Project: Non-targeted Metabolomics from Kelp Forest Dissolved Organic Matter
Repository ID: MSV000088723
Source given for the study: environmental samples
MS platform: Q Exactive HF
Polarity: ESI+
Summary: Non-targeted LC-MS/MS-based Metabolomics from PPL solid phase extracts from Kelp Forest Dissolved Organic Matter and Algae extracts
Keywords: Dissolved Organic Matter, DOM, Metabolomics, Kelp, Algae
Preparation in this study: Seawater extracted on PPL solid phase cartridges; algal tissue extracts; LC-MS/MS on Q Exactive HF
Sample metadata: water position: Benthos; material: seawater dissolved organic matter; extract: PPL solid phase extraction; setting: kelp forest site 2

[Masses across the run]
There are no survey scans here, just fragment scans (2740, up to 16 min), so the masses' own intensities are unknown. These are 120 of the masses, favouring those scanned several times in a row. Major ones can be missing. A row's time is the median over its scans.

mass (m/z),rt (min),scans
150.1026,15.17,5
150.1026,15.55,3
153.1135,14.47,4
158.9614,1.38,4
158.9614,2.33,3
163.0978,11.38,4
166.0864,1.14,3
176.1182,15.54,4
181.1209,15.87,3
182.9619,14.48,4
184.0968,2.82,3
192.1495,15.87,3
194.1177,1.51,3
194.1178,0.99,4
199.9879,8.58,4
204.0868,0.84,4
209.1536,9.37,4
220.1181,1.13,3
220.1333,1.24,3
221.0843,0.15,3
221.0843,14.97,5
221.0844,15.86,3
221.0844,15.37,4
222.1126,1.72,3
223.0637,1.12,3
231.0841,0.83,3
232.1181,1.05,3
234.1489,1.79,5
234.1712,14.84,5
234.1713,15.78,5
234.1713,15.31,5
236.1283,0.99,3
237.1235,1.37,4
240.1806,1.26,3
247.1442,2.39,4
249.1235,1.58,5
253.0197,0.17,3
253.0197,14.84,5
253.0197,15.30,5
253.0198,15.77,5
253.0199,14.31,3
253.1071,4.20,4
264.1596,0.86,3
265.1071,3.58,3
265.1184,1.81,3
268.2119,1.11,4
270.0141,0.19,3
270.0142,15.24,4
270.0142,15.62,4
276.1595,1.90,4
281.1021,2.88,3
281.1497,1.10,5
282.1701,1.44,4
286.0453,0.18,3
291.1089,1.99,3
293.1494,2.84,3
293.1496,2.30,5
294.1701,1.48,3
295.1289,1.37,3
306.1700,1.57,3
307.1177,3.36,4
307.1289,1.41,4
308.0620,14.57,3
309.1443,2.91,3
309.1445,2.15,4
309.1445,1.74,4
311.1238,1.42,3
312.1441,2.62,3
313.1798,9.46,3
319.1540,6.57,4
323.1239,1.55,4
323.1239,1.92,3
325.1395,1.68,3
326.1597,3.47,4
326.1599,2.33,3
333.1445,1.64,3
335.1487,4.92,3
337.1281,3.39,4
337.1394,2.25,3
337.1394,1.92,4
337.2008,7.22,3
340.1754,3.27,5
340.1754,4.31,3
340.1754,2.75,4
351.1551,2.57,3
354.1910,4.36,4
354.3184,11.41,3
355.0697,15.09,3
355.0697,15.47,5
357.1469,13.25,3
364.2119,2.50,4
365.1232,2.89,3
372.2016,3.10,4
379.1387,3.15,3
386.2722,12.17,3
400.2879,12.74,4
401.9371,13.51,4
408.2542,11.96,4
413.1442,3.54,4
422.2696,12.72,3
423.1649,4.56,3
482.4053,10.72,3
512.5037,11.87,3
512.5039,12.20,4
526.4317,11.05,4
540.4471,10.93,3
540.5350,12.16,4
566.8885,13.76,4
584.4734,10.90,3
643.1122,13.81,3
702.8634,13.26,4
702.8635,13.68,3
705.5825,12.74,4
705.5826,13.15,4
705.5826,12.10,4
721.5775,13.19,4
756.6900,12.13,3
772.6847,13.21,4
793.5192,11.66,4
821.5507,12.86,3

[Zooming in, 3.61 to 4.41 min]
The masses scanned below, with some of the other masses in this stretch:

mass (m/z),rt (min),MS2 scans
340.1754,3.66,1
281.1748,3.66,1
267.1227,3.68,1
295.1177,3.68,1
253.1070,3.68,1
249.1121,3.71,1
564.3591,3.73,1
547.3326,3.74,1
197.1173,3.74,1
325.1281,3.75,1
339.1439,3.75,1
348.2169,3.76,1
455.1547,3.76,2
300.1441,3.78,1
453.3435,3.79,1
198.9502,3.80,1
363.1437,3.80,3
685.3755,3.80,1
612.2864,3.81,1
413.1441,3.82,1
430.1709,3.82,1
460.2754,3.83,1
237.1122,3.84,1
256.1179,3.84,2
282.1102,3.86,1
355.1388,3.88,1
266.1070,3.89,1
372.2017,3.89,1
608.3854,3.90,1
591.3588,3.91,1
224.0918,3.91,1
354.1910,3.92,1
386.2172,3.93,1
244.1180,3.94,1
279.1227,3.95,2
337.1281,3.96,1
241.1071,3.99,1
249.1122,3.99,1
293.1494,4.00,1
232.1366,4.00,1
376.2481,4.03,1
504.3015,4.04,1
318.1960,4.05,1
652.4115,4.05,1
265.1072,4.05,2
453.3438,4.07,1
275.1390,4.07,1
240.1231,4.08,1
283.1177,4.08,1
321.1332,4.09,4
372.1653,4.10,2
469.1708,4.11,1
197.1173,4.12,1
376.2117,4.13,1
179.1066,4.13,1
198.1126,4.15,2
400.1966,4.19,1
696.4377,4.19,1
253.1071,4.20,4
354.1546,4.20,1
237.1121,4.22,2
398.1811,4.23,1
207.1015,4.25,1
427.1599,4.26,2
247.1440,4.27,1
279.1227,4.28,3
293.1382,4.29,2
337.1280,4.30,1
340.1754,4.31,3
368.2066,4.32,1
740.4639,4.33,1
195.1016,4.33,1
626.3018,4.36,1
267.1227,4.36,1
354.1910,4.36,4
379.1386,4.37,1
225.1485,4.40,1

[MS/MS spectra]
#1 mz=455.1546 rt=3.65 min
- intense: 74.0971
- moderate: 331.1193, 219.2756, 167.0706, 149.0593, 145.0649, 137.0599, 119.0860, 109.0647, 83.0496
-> Assigned product ions: 149.0593 C9H9O2+, 137.0599 C8H9O2+, 119.0860 C9H11+, 109.0647 C7H9O+. Ion formula probably C21H27O11+. (p = 0.73)

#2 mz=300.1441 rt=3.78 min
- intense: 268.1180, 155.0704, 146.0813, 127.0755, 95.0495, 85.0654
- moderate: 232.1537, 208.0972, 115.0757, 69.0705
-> Neutral losses: CH4O to 268.1180. Assigned product ions: 155.0704 C8H11O3+, 127.0755 C7H11O2+, 95.0495 C6H7O+. Likely formula C14H21NO6 ([M+H]+, ion C14H22NO6+). (p = 0.90)

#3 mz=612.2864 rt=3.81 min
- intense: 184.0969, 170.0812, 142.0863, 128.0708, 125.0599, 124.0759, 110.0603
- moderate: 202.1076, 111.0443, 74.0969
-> Ion formula probably C26H46NO15+. (p = 0.78) Likely class: Organooxygen compounds.

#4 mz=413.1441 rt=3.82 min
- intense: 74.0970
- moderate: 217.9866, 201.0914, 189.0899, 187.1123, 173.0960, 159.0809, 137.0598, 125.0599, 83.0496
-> Fragment formulas: 201.0914 C13H13O2+, 187.1123 C13H15O+, 173.0960 C12H13O+, 159.0809 C11H11O+, 125.0599 C7H9O2+, 83.0496 C5H7O+. Ion formula probably C19H25O10+. (p = 0.54)

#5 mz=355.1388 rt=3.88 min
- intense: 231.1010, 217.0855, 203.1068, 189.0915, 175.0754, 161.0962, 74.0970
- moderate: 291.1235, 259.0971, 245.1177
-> Neutral losses: CH2O2 + H2O to 291.1235, C6H12O6 to 175.0754. Likely formula C17H22O8 ([M+H]+, ion C17H23O8+). (p = 0.93)

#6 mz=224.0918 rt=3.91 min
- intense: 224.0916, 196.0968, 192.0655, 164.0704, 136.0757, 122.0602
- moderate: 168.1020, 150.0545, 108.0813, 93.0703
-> The ion is C11H14NO4+. (p = 1.00)

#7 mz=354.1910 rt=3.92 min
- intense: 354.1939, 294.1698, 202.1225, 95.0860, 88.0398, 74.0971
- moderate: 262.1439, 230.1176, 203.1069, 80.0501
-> Neutral losses: C2H4O2 to 294.1698. Likely formula C18H27NO6 ([M+H]+, ion C18H28NO6+). (p = 0.87) Likely class: Carboxylic acids and derivatives.

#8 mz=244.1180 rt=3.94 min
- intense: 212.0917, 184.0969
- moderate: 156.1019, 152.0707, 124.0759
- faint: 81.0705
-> The ion is C11H18NO5+. (p = 1.00) Likely class: Carboxylic acids and derivatives.

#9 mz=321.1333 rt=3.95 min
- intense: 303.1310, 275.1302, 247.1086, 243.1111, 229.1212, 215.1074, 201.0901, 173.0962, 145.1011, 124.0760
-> Neutral losses: C6H8O6 to 145.1011. Low-mass fragments fit 145.1011 C11H13+, 124.0760 C7H10NO+.

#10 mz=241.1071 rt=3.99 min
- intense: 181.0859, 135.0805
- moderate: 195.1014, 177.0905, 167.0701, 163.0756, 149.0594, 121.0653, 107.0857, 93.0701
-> Likely formula C12H16O5 ([M+H]+, ion C12H17O5+). (p = 0.86)

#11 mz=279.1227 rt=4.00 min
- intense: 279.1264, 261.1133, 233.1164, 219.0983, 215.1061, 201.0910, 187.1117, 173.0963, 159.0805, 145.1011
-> Neutral losses: H2O to 261.1133, CH2O2 + H2O to 215.1061. Low-mass fragments fit 159.0805 C11H11O+, 145.1011 C11H13+.

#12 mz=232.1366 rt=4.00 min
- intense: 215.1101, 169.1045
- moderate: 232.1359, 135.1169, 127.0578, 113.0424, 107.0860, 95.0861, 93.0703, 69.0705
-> The ion is C11H22NO2S+. (p = 0.99) Likely class: Carboxylic acids and derivatives.

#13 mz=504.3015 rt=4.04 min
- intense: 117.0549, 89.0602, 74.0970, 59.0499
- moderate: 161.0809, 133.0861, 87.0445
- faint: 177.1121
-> The ion is C21H46NO12+. (p = 1.00) Likely class: Carboxylic acids and derivatives.

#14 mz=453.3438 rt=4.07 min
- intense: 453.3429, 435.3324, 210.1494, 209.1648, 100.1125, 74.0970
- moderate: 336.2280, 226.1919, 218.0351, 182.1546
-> Assigned ions: 100.1125 C6H14N+, 74.0970 C4H12N+. The ion is C24H45N4O4+. (p = 0.94) Likely class: Lactams.

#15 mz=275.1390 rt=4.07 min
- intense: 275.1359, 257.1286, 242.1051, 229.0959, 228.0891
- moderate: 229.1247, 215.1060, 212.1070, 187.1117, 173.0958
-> Neutral losses: H2O to 257.1286. Likely formula C15H18N2O3 ([M+H]+, ion C15H19N2O3+). (p = 0.87)

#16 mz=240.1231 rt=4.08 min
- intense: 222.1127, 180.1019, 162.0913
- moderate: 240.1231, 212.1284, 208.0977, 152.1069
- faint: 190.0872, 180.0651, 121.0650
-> The ion is C12H18NO4+. (p = 1.00)

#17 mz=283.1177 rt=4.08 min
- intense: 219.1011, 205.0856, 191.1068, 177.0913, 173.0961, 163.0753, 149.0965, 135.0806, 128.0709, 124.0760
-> Likely formula C14H18O6 ([M+H]+, ion C14H19O6+). (p = 0.94).
Candidates for C14H18O6 [M+H]+, with the chance of each:
- CC1CCC2C(=O)C(=O)OC3OC4(C)CCC1C32OO4, p=37%
- CC1C(=O)OC2OC3(C)CCC4CC(=O)CC1C42OO3, p=5%
- not listed, p=58%

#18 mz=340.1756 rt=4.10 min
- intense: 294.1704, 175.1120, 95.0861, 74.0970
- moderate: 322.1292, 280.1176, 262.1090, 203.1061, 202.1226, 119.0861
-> Neutral losses: CH2O2 to 294.1704. Likely formula C17H25NO6 ([M+H]+, ion C17H26NO6+). (p = 0.76) Likely class: Carboxylic acids and derivatives.

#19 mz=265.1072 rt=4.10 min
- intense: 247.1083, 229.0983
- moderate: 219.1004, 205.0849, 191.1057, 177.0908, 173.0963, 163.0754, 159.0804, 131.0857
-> Comes out with scan 17, and together they fit one molecule, C14H18O6, as [M+H]+ there and [M+H-H2O]+ here. So this ion is probably C14H17O5+.

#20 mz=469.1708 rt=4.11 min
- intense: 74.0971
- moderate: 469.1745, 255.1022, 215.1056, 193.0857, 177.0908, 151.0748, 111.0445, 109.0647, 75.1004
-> Low-mass fragments fit 111.0445 C6H7O2+, 109.0647 C7H9O+, 74.0971 C4H12N+.

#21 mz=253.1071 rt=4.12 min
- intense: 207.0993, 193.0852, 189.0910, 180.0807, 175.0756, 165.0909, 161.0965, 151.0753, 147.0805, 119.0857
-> Neutral losses: CH2O2 + H2O to 189.0910. Fragment formulas: 175.0756 C11H11O2+, 165.0909 C10H13O2+, 161.0965 C11H13O+, 151.0753 C9H11O2+, 147.0805 C10H11O+, 119.0857 C9H11+. The ion is C13H17O5+. (p = 1.00)

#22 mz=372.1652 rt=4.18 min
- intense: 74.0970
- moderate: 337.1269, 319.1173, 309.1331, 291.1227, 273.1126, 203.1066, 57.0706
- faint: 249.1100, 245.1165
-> The ion is C17H26NO8+. (p = 0.95)

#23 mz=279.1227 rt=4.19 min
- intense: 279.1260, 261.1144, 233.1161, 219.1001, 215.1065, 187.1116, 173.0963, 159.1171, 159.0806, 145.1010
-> Neutral losses: CH2O2 + H2O to 215.1065. Low-mass fragments fit 159.1171 C12H15+, 159.0806 C11H11O+.

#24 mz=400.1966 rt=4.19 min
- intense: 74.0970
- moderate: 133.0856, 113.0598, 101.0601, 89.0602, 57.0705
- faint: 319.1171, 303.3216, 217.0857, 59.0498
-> Ion formula probably C19H30NO8+. (p = 0.70)

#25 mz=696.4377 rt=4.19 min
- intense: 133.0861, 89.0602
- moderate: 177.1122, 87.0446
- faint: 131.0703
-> Peaks explained: 177.1122 C8H17O4+, 133.0861 C6H13O3+, 89.0602 C4H9O2+, 87.0446 C4H7O2+. [M+NH4]+ of C30H62O16, probably HO-PEG15-OH, OCCOCCOCCOCCOCCOCCOCCOCCOCCOCCOCCOCCOCCOCCOCCO. (p = 0.89). Likely class: Organooxygen compounds.
Candidates for C30H62O16 [M+NH4]+, with the chance of each:
- HO-PEG15-OH, OCCOCCOCCOCCOCCOCCOCCOCCOCCOCCOCCOCCOCCOCCOCCO, p=89%
- not listed, p=11%

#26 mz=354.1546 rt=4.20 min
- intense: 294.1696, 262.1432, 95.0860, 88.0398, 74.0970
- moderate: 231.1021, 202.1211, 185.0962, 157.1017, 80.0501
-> Assigned product ions: 231.1021 C14H15O3+, 95.0860 C7H11+, 88.0398 C3H6NO2+, 74.0970 C4H12N+. The ion is C17H24NO7+. (p = 0.97)

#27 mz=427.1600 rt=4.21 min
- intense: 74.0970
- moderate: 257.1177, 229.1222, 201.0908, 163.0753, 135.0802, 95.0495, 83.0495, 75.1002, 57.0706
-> Ion formula probably C20H27O10+. (p = 0.77)

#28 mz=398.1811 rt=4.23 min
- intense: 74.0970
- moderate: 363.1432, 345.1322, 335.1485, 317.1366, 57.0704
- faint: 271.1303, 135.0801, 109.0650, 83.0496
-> Ion formula probably C19H28NO8+. (p = 0.68)

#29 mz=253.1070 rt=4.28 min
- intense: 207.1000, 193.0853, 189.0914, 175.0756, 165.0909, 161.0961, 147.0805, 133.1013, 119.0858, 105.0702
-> Neutral losses: C2H4O2 to 193.0853, CH2O2 + H2O to 189.0914. The ion is C13H17O5+. (p = 1.00)

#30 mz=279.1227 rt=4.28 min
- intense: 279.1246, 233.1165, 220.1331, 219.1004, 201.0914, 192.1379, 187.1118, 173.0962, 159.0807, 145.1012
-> Likely formula C15H18O5 ([M+H]+, ion C15H19O5+). (p = 0.92)

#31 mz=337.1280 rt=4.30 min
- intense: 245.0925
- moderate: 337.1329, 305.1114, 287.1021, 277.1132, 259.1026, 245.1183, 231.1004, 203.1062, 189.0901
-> The ion is C17H21O7+. This scan alone may not settle the call. Much of the strong signal is not assigned to this ion.

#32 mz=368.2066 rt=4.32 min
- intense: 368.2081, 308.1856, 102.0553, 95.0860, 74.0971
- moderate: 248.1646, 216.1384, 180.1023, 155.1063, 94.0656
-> Likely formula C19H29NO6 ([M+H]+, ion C19H30NO6+). (p = 0.90)

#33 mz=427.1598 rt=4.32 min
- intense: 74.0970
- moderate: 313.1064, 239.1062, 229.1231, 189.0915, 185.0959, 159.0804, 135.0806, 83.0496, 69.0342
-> Ion formula probably C20H27O10+. This scan alone may not settle the call.

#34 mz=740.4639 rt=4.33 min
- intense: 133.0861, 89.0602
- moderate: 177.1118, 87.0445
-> Assigned product ions: 177.1118 C8H17O4+, 133.0861 C6H13O3+, 89.0602 C4H9O2+, 87.0445 C4H7O2+. [M+NH4]+ of C32H66O17, probably HO-PEG16-OH, OCCOCCOCCOCCOCCOCCOCCOCCOCCOCCOCCOCCOCCOCCOCCOCCO. (p = 0.84). Likely class: Organooxygen compounds.
Candidates for C32H66O17 [M+NH4]+, with the chance of each:
- HO-PEG16-OH, OCCOCCOCCOCCOCCOCCOCCOCCOCCOCCOCCOCCOCCOCCOCCOCCO, p=84%
- not listed, p=16%

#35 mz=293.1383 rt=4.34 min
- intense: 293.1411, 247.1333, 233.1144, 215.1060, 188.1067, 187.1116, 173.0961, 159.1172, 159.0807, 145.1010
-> Neutral losses: CH2O2 to 247.1333. Low-mass fragments fit 173.0961 C12H13O+, 159.1172 C12H15+.

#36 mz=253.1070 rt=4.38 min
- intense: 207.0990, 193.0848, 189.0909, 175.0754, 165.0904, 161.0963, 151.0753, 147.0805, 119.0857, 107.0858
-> Neutral losses: CH2O2 + H2O to 189.0909. The ion is C13H17O5+. (p = 1.00)

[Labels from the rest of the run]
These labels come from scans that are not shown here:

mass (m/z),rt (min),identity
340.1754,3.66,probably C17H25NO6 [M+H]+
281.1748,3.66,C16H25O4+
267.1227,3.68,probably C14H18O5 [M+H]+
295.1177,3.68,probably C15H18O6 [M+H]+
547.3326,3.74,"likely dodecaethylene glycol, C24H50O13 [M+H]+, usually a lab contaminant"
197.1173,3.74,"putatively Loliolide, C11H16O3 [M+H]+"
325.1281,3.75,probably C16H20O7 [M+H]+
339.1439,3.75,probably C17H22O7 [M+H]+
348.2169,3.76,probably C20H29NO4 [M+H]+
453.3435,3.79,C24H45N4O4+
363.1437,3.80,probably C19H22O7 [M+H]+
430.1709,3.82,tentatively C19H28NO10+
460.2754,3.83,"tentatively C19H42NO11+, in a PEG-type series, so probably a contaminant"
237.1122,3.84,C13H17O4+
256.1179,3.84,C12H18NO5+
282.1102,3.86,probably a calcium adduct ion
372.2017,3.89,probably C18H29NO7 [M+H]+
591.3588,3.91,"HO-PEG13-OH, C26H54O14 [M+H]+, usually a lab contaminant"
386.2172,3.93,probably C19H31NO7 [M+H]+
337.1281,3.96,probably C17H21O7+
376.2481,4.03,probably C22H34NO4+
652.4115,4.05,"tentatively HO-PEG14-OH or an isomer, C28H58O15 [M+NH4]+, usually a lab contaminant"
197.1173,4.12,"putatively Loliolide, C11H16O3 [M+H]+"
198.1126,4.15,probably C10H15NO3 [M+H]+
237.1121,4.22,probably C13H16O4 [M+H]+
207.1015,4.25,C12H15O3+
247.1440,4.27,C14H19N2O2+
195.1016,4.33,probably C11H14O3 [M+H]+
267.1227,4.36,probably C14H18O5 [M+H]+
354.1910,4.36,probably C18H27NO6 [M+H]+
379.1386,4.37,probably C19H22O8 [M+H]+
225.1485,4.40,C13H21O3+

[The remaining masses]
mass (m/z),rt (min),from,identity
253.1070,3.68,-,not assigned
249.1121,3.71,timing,probably [M+H-H2O]+ of the molecule that gives 267.1227 (C14H18O5)
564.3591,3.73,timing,"probably [M+NH4]+ of the molecule that gives 547.3326 (likely dodecaethylene glycol), usually a lab contaminant"
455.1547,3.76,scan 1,tentatively C21H27O11+
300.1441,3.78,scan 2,probably C14H21NO6 [M+H]+
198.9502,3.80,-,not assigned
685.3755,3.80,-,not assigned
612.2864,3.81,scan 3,tentatively C26H46NO15+
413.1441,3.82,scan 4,tentatively C19H25O10+
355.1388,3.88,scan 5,probably C17H22O8 [M+H]+
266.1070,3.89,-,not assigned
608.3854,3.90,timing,"probably [M+NH4]+ of the molecule that gives 591.3588 (HO-PEG13-OH), usually a lab contaminant"
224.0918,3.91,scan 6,C11H14NO4+
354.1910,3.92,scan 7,probably C18H27NO6 [M+H]+
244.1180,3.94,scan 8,C11H18NO5+
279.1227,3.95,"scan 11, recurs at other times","not assigned (perhaps background, or a peak's tail)"
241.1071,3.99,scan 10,probably C12H16O5 [M+H]+
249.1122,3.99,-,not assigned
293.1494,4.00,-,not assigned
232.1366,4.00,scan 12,C11H22NO2S+
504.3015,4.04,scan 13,"C21H46NO12+, in a PEG-type series, so probably a contaminant"
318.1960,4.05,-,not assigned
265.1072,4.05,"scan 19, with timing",probably [M+H-H2O]+ of the molecule that gives 283.1177 (C14H18O6)
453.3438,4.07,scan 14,C24H45N4O4+
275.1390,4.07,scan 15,probably C15H18N2O3 [M+H]+
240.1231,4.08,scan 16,C12H18NO4+
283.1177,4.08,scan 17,probably C14H18O6 [M+H]+
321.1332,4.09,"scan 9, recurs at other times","not assigned (perhaps background, or a peak's tail)"
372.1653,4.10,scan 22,C17H26NO8+
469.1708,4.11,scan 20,not assigned
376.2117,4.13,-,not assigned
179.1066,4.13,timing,probably [M+H-H2O]+ of the molecule that gives 197.1173 (putatively Loliolide)
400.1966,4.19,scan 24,tentatively C19H30NO8+
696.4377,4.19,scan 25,"likely HO-PEG15-OH, C30H62O16 [M+NH4]+, usually a lab contaminant"
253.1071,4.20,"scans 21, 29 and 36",C13H17O5+
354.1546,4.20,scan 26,C17H24NO7+
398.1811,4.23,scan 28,tentatively C19H28NO8+
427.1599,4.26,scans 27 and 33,tentatively C20H27O10+
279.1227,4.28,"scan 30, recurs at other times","probably C15H18O5 [M+H]+ (perhaps background, or a peak's tail)"
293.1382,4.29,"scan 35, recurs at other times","not assigned (perhaps background, or a peak's tail)"
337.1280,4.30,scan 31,probably C17H21O7+ (the spectrum may be mixed)
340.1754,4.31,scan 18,probably C17H25NO6 [M+H]+
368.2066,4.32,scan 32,probably C19H29NO6 [M+H]+
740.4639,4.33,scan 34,"likely HO-PEG16-OH, C32H66O17 [M+NH4]+, usually a lab contaminant"
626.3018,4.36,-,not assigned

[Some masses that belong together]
- At 3.68 min, 2 masses probably come from one molecule, C14H18O5: 267.1227 [M+H]+ and 249.1121 [M+H-H2O]+.
- At 3.74 min, 2 masses probably come from one molecule, likely dodecaethylene glycol (C24H50O13), usually a lab contaminant: 547.3326 [M+H]+ and 564.3591 [M+NH4]+.
- At 3.91 min, 2 masses probably come from one molecule, HO-PEG13-OH (C26H54O14), usually a lab contaminant: 591.3588 [M+H]+ and 608.3854 [M+NH4]+.
- At 4.08 min, 2 masses probably come from one molecule, C14H18O6: 283.1177 [M+H]+ and 265.1072 [M+H-H2O]+.
- At 4.12 min, 2 masses probably come from one molecule, putatively Loliolide (C11H16O3): 197.1173 [M+H]+ and 179.1066 [M+H-H2O]+.